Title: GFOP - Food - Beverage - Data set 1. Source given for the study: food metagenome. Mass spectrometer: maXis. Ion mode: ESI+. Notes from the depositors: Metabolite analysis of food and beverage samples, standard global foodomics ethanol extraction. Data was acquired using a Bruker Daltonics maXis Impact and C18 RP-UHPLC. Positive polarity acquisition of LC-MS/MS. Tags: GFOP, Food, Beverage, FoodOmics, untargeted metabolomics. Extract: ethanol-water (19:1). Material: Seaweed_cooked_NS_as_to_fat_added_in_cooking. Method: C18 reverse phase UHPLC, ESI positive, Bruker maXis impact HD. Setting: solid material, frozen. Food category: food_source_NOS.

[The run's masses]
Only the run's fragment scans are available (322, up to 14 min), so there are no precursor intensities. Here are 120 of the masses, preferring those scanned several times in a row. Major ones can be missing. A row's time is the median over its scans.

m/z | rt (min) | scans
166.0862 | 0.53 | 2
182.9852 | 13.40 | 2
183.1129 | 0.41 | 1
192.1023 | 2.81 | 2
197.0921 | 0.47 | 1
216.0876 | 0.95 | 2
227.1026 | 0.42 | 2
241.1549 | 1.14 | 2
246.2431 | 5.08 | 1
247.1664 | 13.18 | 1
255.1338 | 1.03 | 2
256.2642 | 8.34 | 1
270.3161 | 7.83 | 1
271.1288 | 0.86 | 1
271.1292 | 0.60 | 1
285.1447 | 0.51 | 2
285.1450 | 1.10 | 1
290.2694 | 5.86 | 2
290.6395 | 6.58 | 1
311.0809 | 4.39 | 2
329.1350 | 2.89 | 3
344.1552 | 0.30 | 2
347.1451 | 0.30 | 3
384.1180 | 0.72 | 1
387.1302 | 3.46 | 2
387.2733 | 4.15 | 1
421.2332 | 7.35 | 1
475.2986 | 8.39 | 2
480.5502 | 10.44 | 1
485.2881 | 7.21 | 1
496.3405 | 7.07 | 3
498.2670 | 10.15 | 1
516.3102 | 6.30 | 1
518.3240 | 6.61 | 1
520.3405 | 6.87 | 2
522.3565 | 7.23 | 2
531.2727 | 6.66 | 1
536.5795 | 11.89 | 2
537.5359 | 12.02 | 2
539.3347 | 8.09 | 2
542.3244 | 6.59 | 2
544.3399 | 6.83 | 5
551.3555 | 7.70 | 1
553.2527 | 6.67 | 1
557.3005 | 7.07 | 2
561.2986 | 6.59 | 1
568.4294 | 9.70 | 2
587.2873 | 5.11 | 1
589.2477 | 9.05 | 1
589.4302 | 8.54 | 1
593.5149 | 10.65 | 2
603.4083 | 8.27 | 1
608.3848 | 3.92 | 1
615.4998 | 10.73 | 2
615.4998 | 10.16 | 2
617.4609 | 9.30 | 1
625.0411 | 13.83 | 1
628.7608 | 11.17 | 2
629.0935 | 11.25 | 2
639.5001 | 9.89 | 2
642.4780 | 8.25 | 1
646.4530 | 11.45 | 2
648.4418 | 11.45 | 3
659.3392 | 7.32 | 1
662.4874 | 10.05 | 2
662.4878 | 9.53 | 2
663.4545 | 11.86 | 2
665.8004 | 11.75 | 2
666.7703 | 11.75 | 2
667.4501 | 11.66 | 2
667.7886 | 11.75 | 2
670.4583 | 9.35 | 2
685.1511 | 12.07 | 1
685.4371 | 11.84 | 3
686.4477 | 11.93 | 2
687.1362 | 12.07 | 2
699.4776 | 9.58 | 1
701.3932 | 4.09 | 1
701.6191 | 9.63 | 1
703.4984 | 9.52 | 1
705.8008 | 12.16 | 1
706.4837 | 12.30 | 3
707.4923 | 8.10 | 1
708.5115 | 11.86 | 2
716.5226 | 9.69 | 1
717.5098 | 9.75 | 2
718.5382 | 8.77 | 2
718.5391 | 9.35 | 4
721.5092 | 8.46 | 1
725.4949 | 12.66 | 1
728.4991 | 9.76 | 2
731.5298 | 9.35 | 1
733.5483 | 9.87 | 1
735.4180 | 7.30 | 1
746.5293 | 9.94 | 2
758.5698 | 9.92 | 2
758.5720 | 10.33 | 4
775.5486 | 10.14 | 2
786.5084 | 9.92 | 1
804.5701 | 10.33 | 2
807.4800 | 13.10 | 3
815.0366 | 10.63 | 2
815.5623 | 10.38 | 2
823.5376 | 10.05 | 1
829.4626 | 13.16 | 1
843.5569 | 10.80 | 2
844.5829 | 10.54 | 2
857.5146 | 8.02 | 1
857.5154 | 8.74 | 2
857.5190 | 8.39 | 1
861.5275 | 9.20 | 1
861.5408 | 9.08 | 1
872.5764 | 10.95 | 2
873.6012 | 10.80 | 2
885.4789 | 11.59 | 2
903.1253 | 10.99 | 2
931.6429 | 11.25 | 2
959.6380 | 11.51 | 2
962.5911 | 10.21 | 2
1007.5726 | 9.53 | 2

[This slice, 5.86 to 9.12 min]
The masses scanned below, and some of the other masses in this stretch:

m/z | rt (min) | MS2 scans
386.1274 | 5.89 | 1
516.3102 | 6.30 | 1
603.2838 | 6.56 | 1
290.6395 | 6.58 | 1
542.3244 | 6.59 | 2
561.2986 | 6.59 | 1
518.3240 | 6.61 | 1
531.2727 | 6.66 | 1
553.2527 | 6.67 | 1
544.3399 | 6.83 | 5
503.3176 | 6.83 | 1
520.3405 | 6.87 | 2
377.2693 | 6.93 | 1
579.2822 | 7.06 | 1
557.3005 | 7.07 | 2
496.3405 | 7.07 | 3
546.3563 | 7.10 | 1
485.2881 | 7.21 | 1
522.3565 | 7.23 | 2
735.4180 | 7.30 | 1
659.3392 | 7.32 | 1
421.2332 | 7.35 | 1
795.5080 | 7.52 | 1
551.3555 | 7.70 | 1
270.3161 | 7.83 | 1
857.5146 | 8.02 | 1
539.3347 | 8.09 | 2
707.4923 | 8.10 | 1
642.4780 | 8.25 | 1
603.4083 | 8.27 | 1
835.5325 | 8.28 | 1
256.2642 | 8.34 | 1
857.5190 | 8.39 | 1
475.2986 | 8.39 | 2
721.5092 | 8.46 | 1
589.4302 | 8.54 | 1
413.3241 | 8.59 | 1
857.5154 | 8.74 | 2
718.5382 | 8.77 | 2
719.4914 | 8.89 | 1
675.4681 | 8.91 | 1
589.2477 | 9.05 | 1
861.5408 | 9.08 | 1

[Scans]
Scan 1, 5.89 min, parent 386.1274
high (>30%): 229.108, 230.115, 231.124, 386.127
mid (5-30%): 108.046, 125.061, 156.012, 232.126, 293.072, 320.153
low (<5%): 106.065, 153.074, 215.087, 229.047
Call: C18H20N5O3S+; most likely C18H19N5O3S as [M+H]+. No structure assigned. Confidence 0.99. Likely class: Benzene and substituted derivatives.
Chance of each structure for C18H19N5O3S [M+H]+: Nc1ccc(S(=O)(=O)Nc2nc3ccccc3nc2N2CCOCC2)cc1 (0.11) | not listed (0.89)
Peak assignments: 386.127: C18H20N5O3S+ precursor | 293.072: C12H13N4O3S+ (C6H7N lost) | 231.124: C12H15N4O+ | 229.108: C12H13N4O+ | 156.012: C6H6NO2S+ | 153.074: C9H13S+ | 106.065: C7H8N+

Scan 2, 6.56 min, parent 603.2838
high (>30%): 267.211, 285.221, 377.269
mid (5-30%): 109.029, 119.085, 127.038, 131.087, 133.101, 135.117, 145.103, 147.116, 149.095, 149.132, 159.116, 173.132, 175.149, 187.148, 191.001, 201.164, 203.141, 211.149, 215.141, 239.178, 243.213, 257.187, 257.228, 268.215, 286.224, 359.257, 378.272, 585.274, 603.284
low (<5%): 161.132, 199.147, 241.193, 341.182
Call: A weak lead: SQMG 20:5, C29H46O11S, [M+H]+. Confidence 0.69.
Peak assignments: 603.284: C29H47O11S+ precursor | 585.274: C29H45O10S+ (H2O lost) | 377.269: C23H37O4+ | 359.257: C23H35O3+ | 341.182: C14H29O9+ | 285.221: C20H29O+ | 267.211: C20H27+ | 201.164: C15H21+ | 191.001: C6H7O5S+ | 187.148: C14H19+ | 175.149: C13H19+ | 173.132: C13H17+ | 159.116: C12H15+ | 149.132: C11H17+ | 147.116: C11H15+ | 135.117: C10H15+ | 133.101: C10H13+ | 119.085: C9H11+ | 109.029: C6H5O2+

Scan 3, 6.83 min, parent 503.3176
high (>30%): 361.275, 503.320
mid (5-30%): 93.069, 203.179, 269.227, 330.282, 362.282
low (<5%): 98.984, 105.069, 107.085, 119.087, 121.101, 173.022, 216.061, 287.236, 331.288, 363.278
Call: Fragments with one fitting formula: 121.101 C9H13+, 107.085 C8H11+, 93.069 C7H9+.

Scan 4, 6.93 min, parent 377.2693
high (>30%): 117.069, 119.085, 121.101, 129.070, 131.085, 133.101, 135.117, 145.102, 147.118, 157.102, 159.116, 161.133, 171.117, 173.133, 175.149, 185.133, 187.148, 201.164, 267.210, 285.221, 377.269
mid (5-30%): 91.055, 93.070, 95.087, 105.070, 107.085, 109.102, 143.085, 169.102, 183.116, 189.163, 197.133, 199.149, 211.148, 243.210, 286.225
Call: Ion formula C23H37O4+; adduct and structure open. Confidence 0.99.
Peak assignments: 377.269: C23H37O4+ precursor | 285.221: C20H29O+ (C3H8O3 lost) | 267.210: C20H27+ | 243.210: C18H27+ | 201.164: C15H21+ | 199.149: C15H19+ | 197.133: C15H17+ | 189.163: C14H21+ | 187.148: C14H19+ | 185.133: C14H17+ | 175.149: C13H19+ | 173.133: C13H17+ | 171.117: C13H15+ | 169.102: C13H13+ | 161.133: C12H17+ | 159.116: C12H15+ | 157.102: C12H13+ | 145.102: C11H13+ | 143.085: C11H11+ | 135.117: C10H15+ | 133.101: C10H13+ | 131.085: C10H11+ | 129.070: C10H9+ | 121.101: C9H13+ | 119.085: C9H11+ | 117.069: C9H9+ | 109.102: C8H13+ | 107.085: C8H11+ | 105.070: C8H9+ | 93.070: C7H9+ | 91.055: C7H7+

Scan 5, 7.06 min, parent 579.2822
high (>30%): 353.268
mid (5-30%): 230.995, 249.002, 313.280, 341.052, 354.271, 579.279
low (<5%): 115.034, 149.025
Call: Likely the lipid SQMG 16:0 (C25H48O11S, [M+Na]+). Confidence 0.74.
Peak assignments: 579.279: C25H48NaO11S+ precursor | 341.052: C9H18NaO10S+

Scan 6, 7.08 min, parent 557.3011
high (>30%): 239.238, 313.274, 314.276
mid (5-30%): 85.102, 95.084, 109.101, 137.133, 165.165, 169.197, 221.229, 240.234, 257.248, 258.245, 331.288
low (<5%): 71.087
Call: Appears at about the same time as scan 5, and the two masses fit one molecule, C25H48O11S, as [M+Na]+ there and [M+H]+ here. A weak lead: SQMG 16:0, C25H48O11S, [M+H]+. Another ion of the same compound would help confirm this. Confidence 0.65.
Peak assignments: 313.274: C19H37O3+ | 257.248: C16H33O2+ | 239.238: C16H31O+ | 137.133: C10H17+ | 109.101: C8H13+ | 85.102: C6H13+

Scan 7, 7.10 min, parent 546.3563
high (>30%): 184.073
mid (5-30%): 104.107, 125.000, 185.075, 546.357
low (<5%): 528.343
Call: Fragments are those of a lysophosphatidylcholine. Mass fits LPC 20:3, C28H52NO7P, as [M+H]+.
Peak assignments: 546.357: C28H53NO7P+ precursor | 528.343: C28H51NO6P+ (H2O lost) | 184.073: C5H15NO4P+ | 125.000: C2H6O4P+ | 104.107: C5H14NO+

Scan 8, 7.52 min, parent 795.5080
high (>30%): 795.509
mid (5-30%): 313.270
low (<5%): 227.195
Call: Tentative composition C38H76NaO15+. Another ion of the same compound would help confirm this.

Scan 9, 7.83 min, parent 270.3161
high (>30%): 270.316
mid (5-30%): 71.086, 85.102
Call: Ion formula C18H40N+; adduct and structure open. Confidence 1.00. Likely class: Organonitrogen compounds.
Peak assignments: 270.316: C18H40N+ precursor | 85.102: C6H13+ | 71.086: C5H11+

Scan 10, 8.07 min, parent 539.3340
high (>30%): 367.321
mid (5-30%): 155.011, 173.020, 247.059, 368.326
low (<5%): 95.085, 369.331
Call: Likely the lipid LPG 20:1 (C26H51O9P, [M+H]+). Confidence 0.71.
Peak assignments: 367.321: C23H43O3+ | 247.059: C6H16O8P+ | 173.020: C3H10O6P+ | 155.011: C3H8O5P+ | 95.085: C7H11+

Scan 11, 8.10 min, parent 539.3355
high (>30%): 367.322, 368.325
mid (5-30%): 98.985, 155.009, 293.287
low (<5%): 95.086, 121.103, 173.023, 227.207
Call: Likely the lipid LPG 20:1 (C26H51O9P, [M+H]+). Confidence 0.71.
Peak assignments: 367.322: C23H43O3+ | 98.985: H4O4P+ | 95.086: C7H11+

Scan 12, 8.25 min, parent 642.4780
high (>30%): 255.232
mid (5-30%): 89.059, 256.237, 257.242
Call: [M+NH4]+ of C32H64O11; probably CCCCCCCCCCCCCC(=O)OCCOCCOCCOCCOCCOCCOCCOCCOCCO or a near isomer. Confidence 0.73. Likely class: Fatty Acyls.
Peak assignments: 255.232: C16H31O2+ | 89.059: C4H9O2+

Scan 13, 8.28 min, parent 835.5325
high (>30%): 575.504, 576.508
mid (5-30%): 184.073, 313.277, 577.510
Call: A weak lead: PI 34:2, C43H79O13P, [M+H]+. Confidence 0.64.
Peak assignments: 575.504: C37H67O4+

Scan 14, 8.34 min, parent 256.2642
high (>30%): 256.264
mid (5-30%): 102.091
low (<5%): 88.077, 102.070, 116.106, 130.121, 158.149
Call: C16H34NO+; most likely C16H33NO as [M+H]+. No structure assigned. A better scan would help confirm this. Confidence 0.84.
Chance of each structure for C16H33NO [M+H]+: amylamine-C11:0, CCCCCCCCCCC(=O)NCCCCC (0.15) | Palmitamide, CCCCCCCCCCCCCCCC(N)=O (0.07) | not listed (0.78)
Peak assignments: 256.264: C16H34NO+ precursor | 102.091: C5H12NO+ | 88.077: C4H10NO+

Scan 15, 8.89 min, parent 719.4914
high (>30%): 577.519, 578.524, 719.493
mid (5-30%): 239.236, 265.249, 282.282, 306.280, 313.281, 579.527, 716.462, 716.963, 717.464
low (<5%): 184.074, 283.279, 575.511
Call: Tentative composition C36H72NaO12+. Another ion of the same compound would help confirm this. Confidence 0.75.
Peak assignments: 719.493: C36H72NaO12+ precursor | 265.249: C16H34NaO+

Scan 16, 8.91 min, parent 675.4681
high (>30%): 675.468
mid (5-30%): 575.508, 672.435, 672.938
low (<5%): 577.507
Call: Tentative composition C34H68NaO11+. Another ion of the same compound would help confirm this.

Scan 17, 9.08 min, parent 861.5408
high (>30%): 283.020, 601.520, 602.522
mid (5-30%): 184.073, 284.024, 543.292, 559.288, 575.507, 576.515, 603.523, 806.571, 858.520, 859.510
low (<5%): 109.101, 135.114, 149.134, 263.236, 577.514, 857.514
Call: Likely the lipid PI 36:4 (C45H79O13P, [M+H]+). What was isolated is the M+2 isotope of that ion. Confidence 0.74.

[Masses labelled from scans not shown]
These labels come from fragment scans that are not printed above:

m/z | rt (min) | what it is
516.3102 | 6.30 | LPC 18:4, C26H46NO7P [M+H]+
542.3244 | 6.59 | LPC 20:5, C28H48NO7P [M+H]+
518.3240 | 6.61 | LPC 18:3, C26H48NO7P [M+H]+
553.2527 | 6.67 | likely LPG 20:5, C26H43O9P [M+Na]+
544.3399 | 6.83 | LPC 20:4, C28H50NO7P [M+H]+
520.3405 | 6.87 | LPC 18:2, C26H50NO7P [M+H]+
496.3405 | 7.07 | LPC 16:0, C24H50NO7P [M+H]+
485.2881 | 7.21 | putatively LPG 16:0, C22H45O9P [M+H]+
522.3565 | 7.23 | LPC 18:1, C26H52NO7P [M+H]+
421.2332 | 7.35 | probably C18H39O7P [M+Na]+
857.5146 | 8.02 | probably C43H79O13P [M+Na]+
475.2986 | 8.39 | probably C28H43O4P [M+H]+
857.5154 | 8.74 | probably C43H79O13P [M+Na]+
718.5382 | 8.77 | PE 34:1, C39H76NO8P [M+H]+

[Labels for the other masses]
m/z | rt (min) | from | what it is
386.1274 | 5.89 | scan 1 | probably C18H19N5O3S [M+H]+
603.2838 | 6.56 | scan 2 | tentatively SQMG 20:5, C29H46O11S [M+H]+
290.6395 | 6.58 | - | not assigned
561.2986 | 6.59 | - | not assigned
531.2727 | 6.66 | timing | probably [M+H]+ of the molecule that gives 553.2527 (likely LPG 20:5)
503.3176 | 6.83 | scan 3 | not assigned
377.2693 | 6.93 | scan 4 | C23H37O4+
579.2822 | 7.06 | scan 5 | likely SQMG 16:0, C25H48O11S [M+Na]+
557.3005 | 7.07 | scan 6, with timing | probably [M+H]+ of the molecule that gives 579.2822 (likely SQMG 16:0)
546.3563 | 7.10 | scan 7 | LPC 20:3, C28H52NO7P [M+H]+
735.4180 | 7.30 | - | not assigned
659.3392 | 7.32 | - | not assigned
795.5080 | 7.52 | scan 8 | tentatively C38H76NaO15+
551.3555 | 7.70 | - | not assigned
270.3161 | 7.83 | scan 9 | C18H40N+
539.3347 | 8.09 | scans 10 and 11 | likely LPG 20:1, C26H51O9P [M+H]+
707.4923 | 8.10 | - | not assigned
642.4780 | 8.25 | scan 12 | likely CCCCCCCCCCCCCC(=O)OCCOCCOCCOCCOCCOCCOCCOCCOCCO or an isomer, C32H64O11 [M+NH4]+, usually a lab contaminant
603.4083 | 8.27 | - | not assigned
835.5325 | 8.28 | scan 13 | tentatively PI 34:2, C43H79O13P [M+H]+
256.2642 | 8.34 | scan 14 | probably C16H33NO [M+H]+
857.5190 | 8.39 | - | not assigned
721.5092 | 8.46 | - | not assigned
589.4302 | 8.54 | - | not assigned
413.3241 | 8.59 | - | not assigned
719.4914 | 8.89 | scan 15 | tentatively C36H72NaO12+
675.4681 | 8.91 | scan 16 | tentatively C34H68NaO11+
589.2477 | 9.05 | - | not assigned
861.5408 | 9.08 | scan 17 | perhaps an isotope peak of C45H80O13P+

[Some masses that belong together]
- At 6.67 min, 2 masses probably come from one molecule, likely LPG 20:5 (C26H43O9P): 553.2527 [M+Na]+ and 531.2727 [M+H]+.
- At 7.06 min, 2 masses probably come from one molecule, likely SQMG 16:0 (C25H48O11S): 579.2822 [M+Na]+ and 557.3005 [M+H]+.